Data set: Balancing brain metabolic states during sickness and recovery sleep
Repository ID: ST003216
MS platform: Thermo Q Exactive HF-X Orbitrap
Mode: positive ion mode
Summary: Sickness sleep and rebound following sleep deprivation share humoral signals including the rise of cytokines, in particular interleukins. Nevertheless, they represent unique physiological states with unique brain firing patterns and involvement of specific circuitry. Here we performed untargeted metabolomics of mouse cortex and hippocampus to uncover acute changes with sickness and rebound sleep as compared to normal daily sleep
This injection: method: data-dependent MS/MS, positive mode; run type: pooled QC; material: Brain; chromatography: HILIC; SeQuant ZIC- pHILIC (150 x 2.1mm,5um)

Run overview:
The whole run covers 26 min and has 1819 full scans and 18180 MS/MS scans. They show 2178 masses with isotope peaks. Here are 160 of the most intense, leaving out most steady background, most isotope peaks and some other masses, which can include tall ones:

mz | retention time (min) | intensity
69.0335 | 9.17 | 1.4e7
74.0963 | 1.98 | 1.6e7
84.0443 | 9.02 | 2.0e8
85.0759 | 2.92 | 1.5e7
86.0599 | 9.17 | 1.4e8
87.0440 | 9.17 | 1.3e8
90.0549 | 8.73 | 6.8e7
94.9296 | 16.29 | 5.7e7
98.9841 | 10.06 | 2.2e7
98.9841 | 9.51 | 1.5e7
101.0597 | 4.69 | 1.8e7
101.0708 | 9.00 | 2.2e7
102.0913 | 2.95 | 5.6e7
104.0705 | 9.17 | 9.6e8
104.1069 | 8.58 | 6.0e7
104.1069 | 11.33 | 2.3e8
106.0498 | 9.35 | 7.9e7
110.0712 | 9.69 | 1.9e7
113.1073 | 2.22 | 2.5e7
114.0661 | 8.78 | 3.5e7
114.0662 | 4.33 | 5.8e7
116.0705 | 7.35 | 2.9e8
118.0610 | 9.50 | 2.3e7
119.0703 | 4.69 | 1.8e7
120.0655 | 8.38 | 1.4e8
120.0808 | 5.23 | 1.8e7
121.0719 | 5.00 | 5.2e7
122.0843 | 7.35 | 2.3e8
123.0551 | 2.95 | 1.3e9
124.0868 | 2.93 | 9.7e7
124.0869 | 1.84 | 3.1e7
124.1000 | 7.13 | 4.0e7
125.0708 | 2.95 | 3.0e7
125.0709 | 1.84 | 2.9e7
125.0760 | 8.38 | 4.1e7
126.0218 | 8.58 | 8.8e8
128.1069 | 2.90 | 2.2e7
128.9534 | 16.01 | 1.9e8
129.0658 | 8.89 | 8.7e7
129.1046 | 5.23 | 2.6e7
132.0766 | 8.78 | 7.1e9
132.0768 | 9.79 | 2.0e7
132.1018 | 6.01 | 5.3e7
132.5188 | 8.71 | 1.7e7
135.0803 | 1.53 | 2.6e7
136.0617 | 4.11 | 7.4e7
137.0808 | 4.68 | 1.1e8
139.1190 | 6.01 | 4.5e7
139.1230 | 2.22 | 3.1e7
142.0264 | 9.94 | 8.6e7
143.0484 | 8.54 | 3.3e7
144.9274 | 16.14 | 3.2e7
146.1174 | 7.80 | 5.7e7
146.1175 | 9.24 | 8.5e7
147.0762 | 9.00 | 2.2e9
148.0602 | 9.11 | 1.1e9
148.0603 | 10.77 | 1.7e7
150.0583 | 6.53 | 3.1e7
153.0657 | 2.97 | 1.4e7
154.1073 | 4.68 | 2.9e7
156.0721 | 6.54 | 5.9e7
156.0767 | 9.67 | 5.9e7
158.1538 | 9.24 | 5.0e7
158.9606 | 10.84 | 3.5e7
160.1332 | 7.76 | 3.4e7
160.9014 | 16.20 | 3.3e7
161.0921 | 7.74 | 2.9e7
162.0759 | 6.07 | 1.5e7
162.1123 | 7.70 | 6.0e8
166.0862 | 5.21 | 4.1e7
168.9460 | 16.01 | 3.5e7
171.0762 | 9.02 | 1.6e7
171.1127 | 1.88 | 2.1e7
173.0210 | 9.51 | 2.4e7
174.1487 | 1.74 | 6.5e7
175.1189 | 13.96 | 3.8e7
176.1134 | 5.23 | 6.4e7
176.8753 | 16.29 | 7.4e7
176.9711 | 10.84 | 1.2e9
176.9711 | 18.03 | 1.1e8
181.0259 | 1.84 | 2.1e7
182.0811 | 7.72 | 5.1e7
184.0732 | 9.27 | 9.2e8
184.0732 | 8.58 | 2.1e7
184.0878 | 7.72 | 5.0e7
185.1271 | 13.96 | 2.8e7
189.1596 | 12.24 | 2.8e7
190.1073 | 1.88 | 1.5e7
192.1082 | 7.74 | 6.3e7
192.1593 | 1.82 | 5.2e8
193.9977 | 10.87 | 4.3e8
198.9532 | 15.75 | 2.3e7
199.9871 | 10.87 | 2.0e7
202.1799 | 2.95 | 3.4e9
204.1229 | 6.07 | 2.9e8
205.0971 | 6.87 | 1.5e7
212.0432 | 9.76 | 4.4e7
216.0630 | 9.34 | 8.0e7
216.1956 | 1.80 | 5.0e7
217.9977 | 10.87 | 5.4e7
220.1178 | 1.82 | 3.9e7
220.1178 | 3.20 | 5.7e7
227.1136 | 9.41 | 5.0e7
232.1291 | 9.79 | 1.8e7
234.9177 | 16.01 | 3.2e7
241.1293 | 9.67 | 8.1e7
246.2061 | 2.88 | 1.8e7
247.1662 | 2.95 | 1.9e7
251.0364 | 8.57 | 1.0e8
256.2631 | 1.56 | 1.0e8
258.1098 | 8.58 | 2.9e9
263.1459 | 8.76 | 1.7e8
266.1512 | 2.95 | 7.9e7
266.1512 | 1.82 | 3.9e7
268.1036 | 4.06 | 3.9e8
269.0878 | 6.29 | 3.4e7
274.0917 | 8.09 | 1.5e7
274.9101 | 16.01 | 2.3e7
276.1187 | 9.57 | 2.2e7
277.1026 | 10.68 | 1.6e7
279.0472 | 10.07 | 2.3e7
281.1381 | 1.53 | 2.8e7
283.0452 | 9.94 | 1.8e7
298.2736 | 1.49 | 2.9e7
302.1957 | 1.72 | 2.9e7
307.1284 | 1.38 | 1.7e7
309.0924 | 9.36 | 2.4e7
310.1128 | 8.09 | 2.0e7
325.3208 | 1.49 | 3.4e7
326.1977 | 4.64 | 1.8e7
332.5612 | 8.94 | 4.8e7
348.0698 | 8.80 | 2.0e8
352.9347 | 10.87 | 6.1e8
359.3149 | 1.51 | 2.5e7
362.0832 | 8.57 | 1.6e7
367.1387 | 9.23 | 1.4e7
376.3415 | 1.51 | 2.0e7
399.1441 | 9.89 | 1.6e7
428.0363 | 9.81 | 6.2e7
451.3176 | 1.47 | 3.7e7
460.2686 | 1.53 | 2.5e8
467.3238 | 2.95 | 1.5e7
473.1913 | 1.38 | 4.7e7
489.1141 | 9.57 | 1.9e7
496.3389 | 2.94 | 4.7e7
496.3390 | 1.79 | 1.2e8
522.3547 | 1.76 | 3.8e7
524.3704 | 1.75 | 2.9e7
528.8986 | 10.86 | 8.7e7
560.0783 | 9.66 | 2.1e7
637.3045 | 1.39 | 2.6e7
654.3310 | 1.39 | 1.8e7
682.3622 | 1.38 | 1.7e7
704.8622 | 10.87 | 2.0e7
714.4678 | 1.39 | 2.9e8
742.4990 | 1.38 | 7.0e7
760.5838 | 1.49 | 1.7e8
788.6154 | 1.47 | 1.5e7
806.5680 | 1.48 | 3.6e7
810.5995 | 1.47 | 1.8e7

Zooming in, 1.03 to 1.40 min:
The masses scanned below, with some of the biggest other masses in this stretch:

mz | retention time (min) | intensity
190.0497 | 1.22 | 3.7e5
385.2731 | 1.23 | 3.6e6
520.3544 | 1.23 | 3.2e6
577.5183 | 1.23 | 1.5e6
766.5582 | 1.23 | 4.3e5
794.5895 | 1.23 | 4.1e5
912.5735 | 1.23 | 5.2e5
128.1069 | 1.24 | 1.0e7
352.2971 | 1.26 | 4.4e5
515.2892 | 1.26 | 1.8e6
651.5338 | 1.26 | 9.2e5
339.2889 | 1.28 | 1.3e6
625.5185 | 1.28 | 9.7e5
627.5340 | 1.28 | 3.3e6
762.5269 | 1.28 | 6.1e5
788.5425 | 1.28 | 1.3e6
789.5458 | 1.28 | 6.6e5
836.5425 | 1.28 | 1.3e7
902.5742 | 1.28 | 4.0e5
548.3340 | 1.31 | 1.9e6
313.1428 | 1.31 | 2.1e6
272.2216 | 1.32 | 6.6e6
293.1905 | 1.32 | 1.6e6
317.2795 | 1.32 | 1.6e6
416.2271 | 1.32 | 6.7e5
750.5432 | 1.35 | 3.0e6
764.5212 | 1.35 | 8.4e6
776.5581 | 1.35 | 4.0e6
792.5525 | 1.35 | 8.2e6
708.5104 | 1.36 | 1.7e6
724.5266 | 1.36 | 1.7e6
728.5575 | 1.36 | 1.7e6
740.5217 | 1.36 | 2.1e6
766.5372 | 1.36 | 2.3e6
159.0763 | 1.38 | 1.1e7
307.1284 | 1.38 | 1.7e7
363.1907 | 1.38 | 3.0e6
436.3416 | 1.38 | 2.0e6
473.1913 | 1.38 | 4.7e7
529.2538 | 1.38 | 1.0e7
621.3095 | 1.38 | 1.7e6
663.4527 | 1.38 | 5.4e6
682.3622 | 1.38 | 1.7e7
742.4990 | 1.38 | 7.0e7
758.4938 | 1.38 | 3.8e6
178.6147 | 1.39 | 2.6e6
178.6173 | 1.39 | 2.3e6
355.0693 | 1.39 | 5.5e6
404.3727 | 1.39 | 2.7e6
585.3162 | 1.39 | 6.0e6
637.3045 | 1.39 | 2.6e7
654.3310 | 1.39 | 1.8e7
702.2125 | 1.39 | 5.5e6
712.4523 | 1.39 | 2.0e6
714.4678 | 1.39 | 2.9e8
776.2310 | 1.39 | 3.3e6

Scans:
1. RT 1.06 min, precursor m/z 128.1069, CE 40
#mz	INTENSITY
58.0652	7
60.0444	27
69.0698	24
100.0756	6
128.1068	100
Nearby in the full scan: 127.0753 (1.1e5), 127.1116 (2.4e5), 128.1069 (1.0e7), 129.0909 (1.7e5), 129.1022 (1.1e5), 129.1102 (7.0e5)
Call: The ion is C7H14NO+. (p = 1.00).
Possible structures for C7H13NO [M+H]+ (probability):
- 0.09 N-cyclopentylacetamide, CC(=O)NC1CCCC1
- 0.04 2,4,4-trimethyl-5,6-dihydro-1,3-oxazine, CC1=NC(C)(C)CCO1
- 0.87 not listed

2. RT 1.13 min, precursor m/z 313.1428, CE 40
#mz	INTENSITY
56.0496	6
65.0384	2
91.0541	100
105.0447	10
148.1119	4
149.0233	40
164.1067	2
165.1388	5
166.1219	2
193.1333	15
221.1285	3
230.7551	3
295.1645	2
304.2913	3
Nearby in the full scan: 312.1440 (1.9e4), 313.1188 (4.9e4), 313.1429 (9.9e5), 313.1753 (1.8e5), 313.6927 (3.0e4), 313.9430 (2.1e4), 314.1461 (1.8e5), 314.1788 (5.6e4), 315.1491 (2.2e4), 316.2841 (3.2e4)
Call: [M+H]+ of C19H20O4; probably Benzyl butyl phthalate, CCCCOC(=O)c1ccccc1C(=O)OCc1ccccc1 or a near isomer. (p = 0.87) Likely class: Benzene and substituted derivatives. This scan alone may not settle the call.

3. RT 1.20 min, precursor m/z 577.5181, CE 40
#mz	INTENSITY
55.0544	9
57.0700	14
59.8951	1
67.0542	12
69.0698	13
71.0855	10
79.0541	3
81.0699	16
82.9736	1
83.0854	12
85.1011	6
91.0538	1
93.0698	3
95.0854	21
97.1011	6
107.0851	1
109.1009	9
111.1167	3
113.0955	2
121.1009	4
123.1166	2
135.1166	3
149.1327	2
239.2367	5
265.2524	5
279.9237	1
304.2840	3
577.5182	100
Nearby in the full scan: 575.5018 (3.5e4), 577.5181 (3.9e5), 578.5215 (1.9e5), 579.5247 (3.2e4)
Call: The ion is C37H69O4+. (p = 1.00) Likely class: Glycerolipids.

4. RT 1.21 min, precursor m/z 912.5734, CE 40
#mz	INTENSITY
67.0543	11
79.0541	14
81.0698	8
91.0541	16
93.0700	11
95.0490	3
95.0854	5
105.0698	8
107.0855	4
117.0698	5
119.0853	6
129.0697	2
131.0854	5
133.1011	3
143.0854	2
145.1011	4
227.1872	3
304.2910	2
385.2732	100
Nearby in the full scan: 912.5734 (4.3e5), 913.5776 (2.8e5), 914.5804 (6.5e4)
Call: By mass alone: 105.0698 C8H9+, 93.0700 C7H9+, 91.0541 C7H7+, 79.0541 C6H7+, 67.0543 C5H7+. No formula scored well. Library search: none.

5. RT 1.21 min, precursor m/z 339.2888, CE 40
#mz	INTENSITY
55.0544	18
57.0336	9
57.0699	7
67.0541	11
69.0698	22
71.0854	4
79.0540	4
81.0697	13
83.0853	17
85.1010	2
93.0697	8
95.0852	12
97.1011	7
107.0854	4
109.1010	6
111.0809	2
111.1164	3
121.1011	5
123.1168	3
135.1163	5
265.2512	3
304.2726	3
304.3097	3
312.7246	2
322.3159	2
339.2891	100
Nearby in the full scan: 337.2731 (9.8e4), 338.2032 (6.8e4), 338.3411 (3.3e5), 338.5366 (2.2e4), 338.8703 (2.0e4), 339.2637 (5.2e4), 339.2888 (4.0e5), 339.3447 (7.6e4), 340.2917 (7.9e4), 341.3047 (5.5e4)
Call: The ion is C21H39O3+. (p = 1.00) Likely class: Glycerolipids.

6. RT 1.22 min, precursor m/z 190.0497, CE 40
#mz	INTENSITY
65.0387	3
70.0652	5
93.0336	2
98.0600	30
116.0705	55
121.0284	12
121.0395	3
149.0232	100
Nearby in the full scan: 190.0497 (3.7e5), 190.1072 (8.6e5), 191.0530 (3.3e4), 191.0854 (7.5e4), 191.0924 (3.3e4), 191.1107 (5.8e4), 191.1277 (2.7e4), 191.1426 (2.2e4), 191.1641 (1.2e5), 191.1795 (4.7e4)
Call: Ion formula probably C10H8NO3+. (p = 0.86) The spectrum may be mixed.

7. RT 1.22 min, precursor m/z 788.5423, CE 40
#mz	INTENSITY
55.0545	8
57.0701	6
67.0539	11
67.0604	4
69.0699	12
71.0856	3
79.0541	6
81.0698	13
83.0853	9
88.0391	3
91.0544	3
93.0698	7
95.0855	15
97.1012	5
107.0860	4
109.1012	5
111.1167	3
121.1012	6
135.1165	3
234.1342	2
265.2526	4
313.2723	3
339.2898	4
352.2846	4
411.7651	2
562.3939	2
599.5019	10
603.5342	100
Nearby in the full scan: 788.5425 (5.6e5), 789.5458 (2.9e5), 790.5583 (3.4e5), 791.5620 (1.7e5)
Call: Level 3: PS 36:2 | C42H78NO10P | [M+H]+. Only the total of carbons and double bonds is known.

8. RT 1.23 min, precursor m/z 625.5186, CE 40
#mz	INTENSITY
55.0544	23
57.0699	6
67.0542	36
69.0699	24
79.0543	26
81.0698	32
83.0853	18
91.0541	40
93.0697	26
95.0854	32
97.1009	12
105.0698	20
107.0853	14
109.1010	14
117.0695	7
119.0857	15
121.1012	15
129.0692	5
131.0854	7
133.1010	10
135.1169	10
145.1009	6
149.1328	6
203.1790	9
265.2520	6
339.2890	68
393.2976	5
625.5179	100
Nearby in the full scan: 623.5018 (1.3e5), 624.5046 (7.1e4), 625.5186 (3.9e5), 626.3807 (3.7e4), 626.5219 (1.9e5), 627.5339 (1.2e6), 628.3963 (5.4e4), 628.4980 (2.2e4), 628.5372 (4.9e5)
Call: The ion is C41H69O4+. (p = 0.99) Likely class: Glycerolipids.

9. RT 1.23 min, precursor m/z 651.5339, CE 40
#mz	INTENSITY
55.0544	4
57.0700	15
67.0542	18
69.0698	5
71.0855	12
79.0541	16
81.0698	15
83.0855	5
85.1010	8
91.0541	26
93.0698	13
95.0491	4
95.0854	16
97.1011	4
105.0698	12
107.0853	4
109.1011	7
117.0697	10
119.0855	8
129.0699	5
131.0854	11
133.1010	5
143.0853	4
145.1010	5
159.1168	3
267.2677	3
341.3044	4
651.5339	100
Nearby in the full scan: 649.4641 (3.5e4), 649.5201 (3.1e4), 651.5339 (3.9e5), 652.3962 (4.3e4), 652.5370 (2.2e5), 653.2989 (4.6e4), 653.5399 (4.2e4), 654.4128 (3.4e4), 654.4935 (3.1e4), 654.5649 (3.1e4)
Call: Ion formula probably C43H71O4+.

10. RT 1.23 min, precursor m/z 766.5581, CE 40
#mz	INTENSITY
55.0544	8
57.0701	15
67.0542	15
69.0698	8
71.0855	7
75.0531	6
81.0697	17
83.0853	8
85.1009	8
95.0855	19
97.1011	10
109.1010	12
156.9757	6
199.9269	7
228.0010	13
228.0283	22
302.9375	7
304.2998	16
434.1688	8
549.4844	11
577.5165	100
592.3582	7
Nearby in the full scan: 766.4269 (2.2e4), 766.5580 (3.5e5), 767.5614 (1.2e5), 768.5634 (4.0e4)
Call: The ion is C40H81NO10P+. (p = 0.97) Likely class: Glycerophospholipids.

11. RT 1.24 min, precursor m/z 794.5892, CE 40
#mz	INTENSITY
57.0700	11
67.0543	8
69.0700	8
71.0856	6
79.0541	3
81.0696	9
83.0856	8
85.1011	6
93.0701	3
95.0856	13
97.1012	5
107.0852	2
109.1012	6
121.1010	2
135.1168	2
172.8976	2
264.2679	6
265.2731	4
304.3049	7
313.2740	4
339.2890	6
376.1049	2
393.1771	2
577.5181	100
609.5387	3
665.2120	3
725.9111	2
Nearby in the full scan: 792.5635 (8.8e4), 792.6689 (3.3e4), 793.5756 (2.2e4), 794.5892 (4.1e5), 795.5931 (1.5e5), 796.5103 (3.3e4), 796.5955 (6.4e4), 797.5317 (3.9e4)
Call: By mass alone: 95.0856 C7H11+, 81.0696 C6H9+, 69.0700 C5H9+, 67.0543 C5H7+, 57.0700 C4H9+. No formula scored well. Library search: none.

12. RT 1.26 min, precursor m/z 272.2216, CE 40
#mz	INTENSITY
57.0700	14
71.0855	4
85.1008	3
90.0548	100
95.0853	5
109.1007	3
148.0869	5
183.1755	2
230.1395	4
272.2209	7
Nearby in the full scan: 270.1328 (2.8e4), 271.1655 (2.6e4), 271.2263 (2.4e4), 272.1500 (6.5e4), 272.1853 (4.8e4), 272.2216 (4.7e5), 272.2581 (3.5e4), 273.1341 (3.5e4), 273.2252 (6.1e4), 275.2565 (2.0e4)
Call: The ion is C15H30NO3+. (p = 1.00)

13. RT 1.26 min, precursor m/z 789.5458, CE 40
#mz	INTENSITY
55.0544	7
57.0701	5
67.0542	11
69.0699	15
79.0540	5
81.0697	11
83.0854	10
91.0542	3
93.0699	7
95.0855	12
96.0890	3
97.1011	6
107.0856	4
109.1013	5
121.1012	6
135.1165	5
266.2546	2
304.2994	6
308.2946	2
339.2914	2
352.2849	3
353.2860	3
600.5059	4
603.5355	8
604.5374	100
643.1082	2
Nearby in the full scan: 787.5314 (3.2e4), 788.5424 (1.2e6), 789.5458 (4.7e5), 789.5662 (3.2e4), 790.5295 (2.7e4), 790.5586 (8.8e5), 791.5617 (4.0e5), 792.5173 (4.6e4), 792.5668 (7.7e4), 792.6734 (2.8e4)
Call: The ion is C42H79NO10P+. The selected precursor is its M+1 isotope peak.

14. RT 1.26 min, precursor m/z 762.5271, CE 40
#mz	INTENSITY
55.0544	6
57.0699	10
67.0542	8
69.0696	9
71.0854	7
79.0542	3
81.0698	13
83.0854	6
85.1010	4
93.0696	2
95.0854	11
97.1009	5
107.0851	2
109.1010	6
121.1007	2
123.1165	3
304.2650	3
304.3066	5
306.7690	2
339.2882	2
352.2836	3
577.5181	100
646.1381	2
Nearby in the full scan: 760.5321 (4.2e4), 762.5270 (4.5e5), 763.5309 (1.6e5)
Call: phosphatidylserine; PS 34:1; C40H76NO10P; [M+H]+. Only the total of carbons and double bonds is known.

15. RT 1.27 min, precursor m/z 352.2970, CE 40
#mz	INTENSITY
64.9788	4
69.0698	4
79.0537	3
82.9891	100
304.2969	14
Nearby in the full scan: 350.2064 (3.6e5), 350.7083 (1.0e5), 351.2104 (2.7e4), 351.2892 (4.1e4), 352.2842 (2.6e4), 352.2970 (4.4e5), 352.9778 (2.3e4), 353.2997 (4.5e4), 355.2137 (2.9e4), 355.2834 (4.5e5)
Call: Ranked ion formulas (unconfirmed): C18H43NO3P+ 0.28. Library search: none.

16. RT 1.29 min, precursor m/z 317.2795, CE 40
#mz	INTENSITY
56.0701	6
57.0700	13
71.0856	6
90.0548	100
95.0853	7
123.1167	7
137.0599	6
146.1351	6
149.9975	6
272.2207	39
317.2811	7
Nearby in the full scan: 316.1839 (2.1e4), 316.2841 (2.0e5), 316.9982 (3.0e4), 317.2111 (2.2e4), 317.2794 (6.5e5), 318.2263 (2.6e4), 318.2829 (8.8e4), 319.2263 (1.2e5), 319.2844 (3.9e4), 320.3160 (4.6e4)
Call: C17H37N2O3+; most likely C17H33NO3 as [M+NH4]+. No structure assigned. (p = 0.87) Likely class: Carboxylic acids and derivatives.

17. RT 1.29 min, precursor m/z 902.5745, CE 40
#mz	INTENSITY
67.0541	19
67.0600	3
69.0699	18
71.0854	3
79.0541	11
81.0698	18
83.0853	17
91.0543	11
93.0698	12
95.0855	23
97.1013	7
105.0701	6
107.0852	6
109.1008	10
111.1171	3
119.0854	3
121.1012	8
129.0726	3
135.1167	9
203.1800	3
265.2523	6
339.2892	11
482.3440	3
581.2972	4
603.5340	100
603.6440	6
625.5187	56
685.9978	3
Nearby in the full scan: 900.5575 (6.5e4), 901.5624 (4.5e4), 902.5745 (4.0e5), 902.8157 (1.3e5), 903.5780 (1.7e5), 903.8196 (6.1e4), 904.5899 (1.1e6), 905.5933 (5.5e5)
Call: Level 3: PI 38:5 | C47H81O13P | [M+NH4]+.

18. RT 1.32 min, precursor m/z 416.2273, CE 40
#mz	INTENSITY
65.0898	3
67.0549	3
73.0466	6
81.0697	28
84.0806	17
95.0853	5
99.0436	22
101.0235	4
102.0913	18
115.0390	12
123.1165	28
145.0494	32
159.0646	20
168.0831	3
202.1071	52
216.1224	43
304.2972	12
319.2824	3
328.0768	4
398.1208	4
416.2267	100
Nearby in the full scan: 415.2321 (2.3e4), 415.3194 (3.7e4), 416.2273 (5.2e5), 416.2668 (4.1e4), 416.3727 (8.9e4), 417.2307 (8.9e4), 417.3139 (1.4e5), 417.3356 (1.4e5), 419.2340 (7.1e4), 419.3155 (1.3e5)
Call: C20H34NO8+; most likely C20H33NO8 as [M+H]+. No structure assigned. (p = 0.92)

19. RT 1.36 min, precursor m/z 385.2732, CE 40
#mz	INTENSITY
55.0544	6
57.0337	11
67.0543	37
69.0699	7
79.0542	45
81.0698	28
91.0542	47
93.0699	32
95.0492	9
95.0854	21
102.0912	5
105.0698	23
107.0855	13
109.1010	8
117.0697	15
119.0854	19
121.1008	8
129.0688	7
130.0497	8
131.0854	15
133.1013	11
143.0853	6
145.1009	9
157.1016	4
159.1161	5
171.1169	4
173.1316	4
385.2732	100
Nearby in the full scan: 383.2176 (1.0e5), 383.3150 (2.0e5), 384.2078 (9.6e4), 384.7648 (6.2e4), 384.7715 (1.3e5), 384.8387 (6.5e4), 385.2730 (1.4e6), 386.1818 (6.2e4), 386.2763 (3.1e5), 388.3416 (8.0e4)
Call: The ion is C25H37O3+. May be an in-source fragment. (p = 0.99)

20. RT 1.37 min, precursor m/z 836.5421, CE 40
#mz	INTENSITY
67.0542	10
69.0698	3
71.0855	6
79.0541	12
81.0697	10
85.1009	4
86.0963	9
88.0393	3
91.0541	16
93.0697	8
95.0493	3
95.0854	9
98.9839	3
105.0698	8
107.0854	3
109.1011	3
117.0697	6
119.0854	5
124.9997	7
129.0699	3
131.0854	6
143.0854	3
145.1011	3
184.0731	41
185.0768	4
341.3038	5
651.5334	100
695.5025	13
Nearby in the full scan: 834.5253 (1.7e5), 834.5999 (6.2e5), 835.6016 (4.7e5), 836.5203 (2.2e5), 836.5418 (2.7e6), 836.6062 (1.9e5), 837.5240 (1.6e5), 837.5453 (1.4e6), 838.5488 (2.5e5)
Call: Level 3: PS 40:6 | C46H78NO10P | [M+H]+.

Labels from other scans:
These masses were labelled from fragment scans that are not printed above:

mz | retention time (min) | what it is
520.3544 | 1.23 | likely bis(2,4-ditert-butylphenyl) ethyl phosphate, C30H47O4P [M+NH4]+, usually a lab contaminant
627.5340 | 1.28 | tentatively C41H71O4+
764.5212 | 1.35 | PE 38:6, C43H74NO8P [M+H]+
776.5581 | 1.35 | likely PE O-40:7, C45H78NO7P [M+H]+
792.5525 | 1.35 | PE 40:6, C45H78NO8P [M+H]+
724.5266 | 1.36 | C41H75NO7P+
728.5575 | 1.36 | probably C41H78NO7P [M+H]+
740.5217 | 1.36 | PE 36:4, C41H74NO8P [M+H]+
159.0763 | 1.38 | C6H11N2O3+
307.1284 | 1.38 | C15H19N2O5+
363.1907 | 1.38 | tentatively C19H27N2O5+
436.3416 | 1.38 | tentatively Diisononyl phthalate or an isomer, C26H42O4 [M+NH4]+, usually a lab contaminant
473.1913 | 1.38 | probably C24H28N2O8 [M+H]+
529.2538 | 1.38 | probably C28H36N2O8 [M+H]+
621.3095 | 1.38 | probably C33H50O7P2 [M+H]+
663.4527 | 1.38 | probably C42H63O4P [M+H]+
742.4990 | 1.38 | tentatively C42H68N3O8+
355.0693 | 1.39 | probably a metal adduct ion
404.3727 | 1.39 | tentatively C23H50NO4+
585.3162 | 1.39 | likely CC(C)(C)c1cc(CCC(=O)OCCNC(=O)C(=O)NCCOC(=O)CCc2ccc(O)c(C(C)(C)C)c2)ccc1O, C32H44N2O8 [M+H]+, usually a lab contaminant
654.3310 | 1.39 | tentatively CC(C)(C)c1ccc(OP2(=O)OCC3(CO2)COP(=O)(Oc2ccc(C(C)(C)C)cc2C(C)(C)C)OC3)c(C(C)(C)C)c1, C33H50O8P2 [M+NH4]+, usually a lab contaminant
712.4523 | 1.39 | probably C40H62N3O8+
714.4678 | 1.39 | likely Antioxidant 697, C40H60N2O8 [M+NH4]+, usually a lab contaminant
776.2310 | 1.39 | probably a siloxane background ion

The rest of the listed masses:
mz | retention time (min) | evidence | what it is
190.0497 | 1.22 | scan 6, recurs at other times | tentatively C10H8NO3+ (the spectrum may be mixed) (perhaps background, or a peak's tail)
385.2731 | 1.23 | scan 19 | C25H37O3+
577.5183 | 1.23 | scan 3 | C37H69O4+
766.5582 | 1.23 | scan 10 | C40H81NO10P+
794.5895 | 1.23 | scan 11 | unknown
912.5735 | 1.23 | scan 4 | unknown
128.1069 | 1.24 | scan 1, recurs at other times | C7H14NO+ (perhaps background, or a peak's tail)
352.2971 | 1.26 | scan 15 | unknown
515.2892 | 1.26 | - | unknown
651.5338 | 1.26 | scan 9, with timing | C43H71O4+, probably an in-source fragment of the molecule that gives 836.5425 (PS 40:6)
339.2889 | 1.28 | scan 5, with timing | C21H39O3+, probably an in-source fragment of the molecule that gives 625.5185 (C41H69O4+)
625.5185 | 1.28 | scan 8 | C41H69O4+
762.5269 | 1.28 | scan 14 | PS 34:1, C40H76NO10P [M+H]+
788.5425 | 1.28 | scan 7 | PS 36:2, C42H78NO10P [M+H]+
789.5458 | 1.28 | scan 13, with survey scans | probably an isotope peak of 788.5425
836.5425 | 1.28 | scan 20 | PS 40:6, C46H78NO10P [M+H]+
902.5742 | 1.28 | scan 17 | PI 38:5, C47H81O13P [M+NH4]+
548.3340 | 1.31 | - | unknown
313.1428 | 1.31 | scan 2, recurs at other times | likely Benzyl butyl phthalate or an isomer, C19H20O4 [M+H]+, usually a lab contaminant (perhaps background, or a peak's tail)
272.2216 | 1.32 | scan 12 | C15H30NO3+
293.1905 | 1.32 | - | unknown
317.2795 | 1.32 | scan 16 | probably C17H33NO3 [M+NH4]+
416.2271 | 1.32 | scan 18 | probably C20H33NO8 [M+H]+
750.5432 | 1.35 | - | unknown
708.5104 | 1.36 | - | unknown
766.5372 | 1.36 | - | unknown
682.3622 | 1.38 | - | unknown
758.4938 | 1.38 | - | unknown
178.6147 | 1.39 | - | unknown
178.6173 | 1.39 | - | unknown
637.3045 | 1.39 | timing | probably [M+H]+ of the molecule that gives 654.3310 (C33H50O8P2), usually a lab contaminant
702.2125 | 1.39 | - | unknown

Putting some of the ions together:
- At 1.28 min, 2 masses probably come from one molecule, PS 40:6 (C46H78NO10P): 836.5425 [M+H]+ and 651.5338 fragment.
- At 1.39 min, 2 masses probably come from one molecule, tentatively CC(C)(C)c1ccc(OP2(=O)OCC3(CO2)COP(=O)(Oc2ccc(C(C)(C)C)cc2C(C)(C)C)OC3)c(C(C)(C)C)c1 (C33H50O8P2), usually a lab contaminant: 654.3310 [M+NH4]+ and 637.3045 [M+H]+.